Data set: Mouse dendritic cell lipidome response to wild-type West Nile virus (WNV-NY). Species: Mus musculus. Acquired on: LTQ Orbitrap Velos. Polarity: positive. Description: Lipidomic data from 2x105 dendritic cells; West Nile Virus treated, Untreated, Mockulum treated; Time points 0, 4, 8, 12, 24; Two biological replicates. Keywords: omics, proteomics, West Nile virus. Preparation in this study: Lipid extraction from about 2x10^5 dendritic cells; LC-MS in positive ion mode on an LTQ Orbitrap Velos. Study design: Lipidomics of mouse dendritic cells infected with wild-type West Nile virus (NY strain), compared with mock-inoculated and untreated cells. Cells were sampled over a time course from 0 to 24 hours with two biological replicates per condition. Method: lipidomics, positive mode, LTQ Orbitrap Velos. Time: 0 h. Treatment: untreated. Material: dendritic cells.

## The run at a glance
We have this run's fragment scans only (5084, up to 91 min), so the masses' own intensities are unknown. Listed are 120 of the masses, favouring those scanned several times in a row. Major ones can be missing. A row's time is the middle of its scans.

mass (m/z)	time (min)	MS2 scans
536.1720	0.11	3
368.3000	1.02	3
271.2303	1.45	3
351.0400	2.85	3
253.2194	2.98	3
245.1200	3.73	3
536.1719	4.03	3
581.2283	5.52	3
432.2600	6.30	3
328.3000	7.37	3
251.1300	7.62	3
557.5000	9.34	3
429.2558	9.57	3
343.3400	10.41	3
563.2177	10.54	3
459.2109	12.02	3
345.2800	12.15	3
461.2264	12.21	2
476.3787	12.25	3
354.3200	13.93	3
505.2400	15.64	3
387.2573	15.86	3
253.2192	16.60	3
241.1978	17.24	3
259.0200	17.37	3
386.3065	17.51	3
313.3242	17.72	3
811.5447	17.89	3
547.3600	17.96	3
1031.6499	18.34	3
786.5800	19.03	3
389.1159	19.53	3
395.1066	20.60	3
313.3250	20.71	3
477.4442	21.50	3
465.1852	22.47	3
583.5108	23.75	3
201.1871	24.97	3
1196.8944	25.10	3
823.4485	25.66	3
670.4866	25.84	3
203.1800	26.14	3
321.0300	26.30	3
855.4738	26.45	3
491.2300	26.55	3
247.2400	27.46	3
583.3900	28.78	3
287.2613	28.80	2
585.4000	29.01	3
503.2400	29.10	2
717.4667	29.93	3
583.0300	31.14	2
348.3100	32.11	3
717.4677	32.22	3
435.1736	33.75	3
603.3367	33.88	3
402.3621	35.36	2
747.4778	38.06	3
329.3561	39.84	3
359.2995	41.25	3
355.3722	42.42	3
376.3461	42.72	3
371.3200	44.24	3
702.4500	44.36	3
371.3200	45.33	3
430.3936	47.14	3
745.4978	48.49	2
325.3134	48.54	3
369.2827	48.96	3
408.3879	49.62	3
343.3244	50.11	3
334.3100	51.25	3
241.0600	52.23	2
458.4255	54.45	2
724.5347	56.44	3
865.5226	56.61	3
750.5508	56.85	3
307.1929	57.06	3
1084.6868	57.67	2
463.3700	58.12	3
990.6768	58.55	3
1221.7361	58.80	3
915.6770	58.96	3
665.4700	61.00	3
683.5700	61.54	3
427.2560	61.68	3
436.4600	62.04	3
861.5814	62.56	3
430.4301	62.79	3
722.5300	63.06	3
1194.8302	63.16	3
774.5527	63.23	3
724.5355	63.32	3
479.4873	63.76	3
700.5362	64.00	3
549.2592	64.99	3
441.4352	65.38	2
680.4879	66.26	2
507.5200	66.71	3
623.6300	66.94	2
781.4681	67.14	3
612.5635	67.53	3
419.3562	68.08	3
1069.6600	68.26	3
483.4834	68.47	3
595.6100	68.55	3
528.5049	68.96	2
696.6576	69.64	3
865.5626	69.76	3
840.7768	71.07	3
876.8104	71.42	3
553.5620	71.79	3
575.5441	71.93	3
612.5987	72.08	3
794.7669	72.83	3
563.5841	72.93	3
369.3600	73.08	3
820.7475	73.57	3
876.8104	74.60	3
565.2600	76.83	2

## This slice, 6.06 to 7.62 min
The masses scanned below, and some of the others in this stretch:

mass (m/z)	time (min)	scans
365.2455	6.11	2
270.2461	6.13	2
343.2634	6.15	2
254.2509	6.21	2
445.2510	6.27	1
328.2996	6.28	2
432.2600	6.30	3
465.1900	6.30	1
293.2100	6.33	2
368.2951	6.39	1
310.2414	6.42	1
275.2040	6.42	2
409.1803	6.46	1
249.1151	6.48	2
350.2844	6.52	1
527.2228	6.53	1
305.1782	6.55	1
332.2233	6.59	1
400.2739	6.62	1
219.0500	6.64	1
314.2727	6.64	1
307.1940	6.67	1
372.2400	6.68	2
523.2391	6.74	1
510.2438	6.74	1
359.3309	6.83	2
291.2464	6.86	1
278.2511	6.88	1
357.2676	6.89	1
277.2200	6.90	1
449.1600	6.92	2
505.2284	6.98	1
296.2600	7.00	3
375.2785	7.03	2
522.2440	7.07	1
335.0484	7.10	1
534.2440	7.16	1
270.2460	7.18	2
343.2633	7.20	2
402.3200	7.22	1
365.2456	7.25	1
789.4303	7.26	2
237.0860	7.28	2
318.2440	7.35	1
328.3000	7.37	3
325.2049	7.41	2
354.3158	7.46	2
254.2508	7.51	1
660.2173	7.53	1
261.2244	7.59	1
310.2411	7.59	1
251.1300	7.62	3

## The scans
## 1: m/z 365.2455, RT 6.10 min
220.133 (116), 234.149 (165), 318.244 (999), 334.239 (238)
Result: Candidate ion formulas, none certain: C20H33N2O4+, score 0.67. Top candidate: [M+H]+ of C20H32N2O4. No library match.

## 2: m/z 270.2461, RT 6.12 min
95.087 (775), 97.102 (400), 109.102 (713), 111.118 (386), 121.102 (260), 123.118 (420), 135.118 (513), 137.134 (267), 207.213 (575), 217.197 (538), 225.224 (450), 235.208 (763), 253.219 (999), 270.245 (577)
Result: Peaks explained: 253.219 C16H29O2+, 235.208 C16H27O+, 217.197 C16H25+, 207.213 C15H27+, 109.102 C8H13+, 95.087 C7H11+. Composition C16H32NO2+; not identified further. (p = 0.99)

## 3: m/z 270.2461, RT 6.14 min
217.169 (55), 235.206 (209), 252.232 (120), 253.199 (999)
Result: Composition C16H32NO2+; not identified further. A better scan would help confirm this. Some main peaks are unassigned, so the spectrum may be mixed.

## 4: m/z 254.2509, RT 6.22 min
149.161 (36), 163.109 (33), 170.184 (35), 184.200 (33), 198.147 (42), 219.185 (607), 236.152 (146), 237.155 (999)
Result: Composition C16H32NO+; not identified further. A better scan would help confirm this. Some main peaks are unassigned, so the spectrum may be mixed.

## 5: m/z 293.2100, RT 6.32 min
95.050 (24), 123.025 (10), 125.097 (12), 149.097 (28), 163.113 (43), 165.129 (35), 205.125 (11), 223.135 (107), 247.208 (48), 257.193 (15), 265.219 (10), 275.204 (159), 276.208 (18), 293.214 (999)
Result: Fragment formulas: 275.204 C18H27O2+, 223.135 C13H19O3+. Likely formula C18H28O3 ([M+H]+, ion C18H29O3+). (p = 0.72)

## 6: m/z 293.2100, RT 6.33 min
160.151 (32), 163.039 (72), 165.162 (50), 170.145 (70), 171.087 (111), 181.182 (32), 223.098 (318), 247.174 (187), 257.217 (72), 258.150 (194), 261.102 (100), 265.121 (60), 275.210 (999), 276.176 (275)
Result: Best ion formula, uncertain: C18H29O3+. A better scan would help confirm this. Some main peaks are unassigned, so the spectrum may be mixed.

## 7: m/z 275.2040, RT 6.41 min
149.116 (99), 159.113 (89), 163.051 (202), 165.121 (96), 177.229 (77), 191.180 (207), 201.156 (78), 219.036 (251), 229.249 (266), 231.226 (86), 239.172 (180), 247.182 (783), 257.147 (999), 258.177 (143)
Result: Best ion formula, uncertain: C18H27O2+. A better scan would help confirm this. Some main peaks are unassigned, so the spectrum may be mixed.

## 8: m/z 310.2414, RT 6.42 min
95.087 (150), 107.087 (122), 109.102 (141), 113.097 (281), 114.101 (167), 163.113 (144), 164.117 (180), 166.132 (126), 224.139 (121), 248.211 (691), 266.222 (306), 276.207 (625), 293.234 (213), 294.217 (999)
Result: Composition C18H32NO3+; not identified further. A better scan would help confirm this.

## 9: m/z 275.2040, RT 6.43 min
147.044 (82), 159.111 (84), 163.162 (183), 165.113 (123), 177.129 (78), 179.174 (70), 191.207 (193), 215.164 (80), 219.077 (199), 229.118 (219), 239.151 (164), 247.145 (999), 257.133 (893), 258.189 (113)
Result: Best ion formula, uncertain: C18H27O2+. A better scan would help confirm this. Some main peaks are unassigned, so the spectrum may be mixed.

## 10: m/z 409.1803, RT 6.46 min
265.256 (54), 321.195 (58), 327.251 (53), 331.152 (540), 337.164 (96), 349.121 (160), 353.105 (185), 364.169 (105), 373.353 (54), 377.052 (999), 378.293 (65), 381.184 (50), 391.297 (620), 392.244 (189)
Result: Best ion formula, uncertain: C23H25N2O5+. A better scan would help confirm this. Some main peaks are unassigned, so the spectrum may be mixed.

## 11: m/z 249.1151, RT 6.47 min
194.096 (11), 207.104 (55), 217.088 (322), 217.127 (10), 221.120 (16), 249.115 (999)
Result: Precursor loses CH4O to 217.088, C2H2O to 207.104. Best ion formula, uncertain: C14H17O4+. (p = 0.83)

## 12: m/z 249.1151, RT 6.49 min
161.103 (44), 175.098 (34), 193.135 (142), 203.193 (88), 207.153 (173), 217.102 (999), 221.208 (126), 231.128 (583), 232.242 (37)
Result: Best ion formula, uncertain: C14H17O4+. A better scan would help confirm this. Some main peaks are unassigned, so the spectrum may be mixed.

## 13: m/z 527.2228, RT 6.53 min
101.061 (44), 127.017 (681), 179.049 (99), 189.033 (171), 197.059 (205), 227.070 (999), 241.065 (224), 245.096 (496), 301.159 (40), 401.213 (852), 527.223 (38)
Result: Likely formula C22H40O10P2 ([M+H]+, ion C22H41O10P2+). (p = 0.81).
Structure candidates for C22H40O10P2 [M+H]+, most likely first: COP(=O)(OC)OCC(CO)(CO)COP(=O)(OC)Oc1ccc(C(C)(C)C)cc1C(C)(C)C (in silico): 14%; other: 86%

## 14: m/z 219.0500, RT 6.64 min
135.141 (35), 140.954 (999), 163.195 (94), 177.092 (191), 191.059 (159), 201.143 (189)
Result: Best ion formula, uncertain: C12H11O2S+. A better scan would help confirm this. Some main peaks are unassigned, so the spectrum may be mixed.

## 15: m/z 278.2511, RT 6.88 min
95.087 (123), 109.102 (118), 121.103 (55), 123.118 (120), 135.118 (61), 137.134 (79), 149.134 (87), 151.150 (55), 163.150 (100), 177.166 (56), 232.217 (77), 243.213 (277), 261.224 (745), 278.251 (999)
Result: Composition C18H32NO+; not identified further. (p = 0.99)

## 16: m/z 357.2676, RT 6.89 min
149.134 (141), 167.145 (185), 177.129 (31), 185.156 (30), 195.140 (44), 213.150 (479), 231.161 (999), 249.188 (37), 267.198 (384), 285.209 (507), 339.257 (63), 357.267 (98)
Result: Candidate ion formulas, none certain: C20H37O5+, score 0.81. Top candidate: [M+H]+ of C20H36O5. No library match.

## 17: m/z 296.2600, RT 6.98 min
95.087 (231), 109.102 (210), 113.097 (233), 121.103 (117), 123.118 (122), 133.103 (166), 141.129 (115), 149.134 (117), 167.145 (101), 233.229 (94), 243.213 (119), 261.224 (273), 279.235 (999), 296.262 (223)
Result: Assigned ions: 279.235 C18H31O2+, 261.224 C18H29O+, 113.097 C7H13O+, 95.087 C7H11+. Composition C18H34NO2+; not identified further. (p = 0.99)

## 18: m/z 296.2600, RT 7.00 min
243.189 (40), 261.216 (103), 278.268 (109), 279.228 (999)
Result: Best ion formula, uncertain: C18H34NO2+. This ion alone may not settle the call. Some main peaks are unassigned, so the spectrum may be mixed.

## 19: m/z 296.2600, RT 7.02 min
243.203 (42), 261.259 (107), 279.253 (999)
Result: Composition C18H34NO2+; not identified further. A better scan would help confirm this.

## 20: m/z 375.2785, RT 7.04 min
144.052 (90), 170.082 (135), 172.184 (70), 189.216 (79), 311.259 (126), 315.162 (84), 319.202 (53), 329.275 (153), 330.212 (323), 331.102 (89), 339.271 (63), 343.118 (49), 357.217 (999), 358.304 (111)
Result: Precursor loses CH2O2 to 329.275. By mass alone: 172.184 C9H22N3+. Formula: undetermined. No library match.

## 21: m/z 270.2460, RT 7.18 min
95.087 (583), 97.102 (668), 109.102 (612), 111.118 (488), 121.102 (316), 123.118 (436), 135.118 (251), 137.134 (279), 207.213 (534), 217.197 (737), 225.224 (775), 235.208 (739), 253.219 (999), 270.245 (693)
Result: Fragment formulas: 253.219 C16H29O2+, 235.208 C16H27O+, 225.224 C15H29O+, 217.197 C16H25+, 109.102 C8H13+, 97.102 C7H13+. Composition C16H32NO2+; not identified further. (p = 0.99)

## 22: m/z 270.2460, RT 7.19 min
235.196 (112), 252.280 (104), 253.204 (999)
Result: Composition C16H32NO2+; not identified further. A better scan would help confirm this.

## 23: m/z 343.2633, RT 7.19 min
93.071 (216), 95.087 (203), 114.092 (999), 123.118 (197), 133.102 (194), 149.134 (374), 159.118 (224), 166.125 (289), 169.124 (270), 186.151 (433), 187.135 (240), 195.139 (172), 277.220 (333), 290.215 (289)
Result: Candidate ion formulas, none certain: C18H35N2O4+, score 0.18. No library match.

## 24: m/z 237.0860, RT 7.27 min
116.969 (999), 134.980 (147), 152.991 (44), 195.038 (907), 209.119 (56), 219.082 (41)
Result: Likely calcium adduct ion: CaC8H21O3S+. (p = 0.93)

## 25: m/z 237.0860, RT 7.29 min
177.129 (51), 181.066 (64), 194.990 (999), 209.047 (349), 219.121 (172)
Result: Likely calcium adduct ion: CaC8H21O3S+. A better scan would help confirm this. (p = 0.91)

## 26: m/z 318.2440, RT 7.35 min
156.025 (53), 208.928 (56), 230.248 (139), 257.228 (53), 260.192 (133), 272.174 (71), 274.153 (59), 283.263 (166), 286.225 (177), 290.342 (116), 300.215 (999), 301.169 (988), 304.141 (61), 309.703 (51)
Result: Best ion formula, uncertain: C20H32NO2+. A better scan would help confirm this. Some main peaks are unassigned, so the spectrum may be mixed.

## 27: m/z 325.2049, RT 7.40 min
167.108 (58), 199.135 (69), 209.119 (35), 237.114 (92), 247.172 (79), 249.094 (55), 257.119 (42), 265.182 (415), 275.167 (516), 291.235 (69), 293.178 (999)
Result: Precursor loses CH4O to 293.178, C2H4O2 to 265.182. Best ion formula, uncertain: C18H29O5+. This spectrum alone may not be enough to confirm it. (p = 0.54)

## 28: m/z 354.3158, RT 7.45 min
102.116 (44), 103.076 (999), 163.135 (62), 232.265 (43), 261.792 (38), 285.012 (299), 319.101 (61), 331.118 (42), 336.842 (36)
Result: Candidate ion formulas, none certain: C20H40N3O2+, score 0.10. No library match.

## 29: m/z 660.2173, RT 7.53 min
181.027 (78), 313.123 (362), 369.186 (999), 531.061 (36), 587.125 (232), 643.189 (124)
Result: Precursor loses NH3 to 643.189. Candidate ion formulas, none certain: C23H38N3O19+, score 0.22. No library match.

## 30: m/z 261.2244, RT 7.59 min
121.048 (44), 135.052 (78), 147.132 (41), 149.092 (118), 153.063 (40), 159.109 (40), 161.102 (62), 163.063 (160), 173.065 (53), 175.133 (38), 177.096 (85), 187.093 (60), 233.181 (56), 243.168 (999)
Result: Best ion formula, uncertain: C18H29O+. A better scan would help confirm this. Some main peaks are unassigned, so the spectrum may be mixed.

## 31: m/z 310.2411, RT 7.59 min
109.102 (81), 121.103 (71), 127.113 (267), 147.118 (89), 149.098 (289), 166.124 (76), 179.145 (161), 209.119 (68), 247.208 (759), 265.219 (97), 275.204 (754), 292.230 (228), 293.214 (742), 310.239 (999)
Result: Composition C18H32NO3+; not identified further. (p = 0.96)

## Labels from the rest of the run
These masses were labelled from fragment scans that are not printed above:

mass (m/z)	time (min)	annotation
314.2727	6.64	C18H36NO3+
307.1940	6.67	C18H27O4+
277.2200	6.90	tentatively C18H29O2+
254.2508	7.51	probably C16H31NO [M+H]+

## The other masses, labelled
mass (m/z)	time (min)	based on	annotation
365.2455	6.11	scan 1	unknown
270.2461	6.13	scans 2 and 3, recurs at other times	C16H32NO2+ (perhaps background, or a peak's tail)
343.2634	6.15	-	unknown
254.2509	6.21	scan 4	probably C16H32NO+ (the spectrum may be mixed)
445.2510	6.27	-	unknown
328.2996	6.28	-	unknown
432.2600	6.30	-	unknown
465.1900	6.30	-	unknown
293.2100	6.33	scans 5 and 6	probably C18H28O3 [M+H]+
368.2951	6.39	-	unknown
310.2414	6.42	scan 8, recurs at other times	probably C18H32NO3+ (perhaps background, or a peak's tail)
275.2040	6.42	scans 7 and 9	tentatively C18H27O2+ (the spectrum may be mixed)
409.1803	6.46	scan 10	tentatively C23H25N2O5+ (the spectrum may be mixed)
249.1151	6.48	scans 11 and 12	tentatively C14H17O4+
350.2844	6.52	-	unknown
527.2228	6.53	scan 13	probably C22H40O10P2 [M+H]+
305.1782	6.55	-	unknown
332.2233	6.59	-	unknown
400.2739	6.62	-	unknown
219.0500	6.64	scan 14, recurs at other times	tentatively C12H11O2S+ (the spectrum may be mixed) (perhaps background, or a peak's tail)
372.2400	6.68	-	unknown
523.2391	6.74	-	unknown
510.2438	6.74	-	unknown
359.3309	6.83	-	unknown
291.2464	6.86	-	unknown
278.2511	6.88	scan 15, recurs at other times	C18H32NO+ (perhaps background, or a peak's tail)
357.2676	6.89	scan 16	unknown
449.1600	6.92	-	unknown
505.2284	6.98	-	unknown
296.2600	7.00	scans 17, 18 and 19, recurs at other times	C18H34NO2+ (perhaps background, or a peak's tail)
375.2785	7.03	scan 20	unknown
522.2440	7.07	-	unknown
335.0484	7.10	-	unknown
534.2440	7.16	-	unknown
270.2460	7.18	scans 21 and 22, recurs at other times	C16H32NO2+ (perhaps background, or a peak's tail)
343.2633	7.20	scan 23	unknown
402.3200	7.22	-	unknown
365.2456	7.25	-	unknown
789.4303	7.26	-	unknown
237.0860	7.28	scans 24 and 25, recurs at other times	probably a calcium adduct ion (perhaps background, or a peak's tail)
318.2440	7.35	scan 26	tentatively C20H32NO2+ (the spectrum may be mixed)
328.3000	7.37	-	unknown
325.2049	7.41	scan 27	tentatively C18H29O5+
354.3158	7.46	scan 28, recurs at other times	unknown (perhaps background, or a peak's tail)
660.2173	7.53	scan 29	unknown
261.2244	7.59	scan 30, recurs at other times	tentatively C18H29O+ (the spectrum may be mixed) (perhaps background, or a peak's tail)
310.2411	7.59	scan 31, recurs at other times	C18H32NO3+ (perhaps background, or a peak's tail)
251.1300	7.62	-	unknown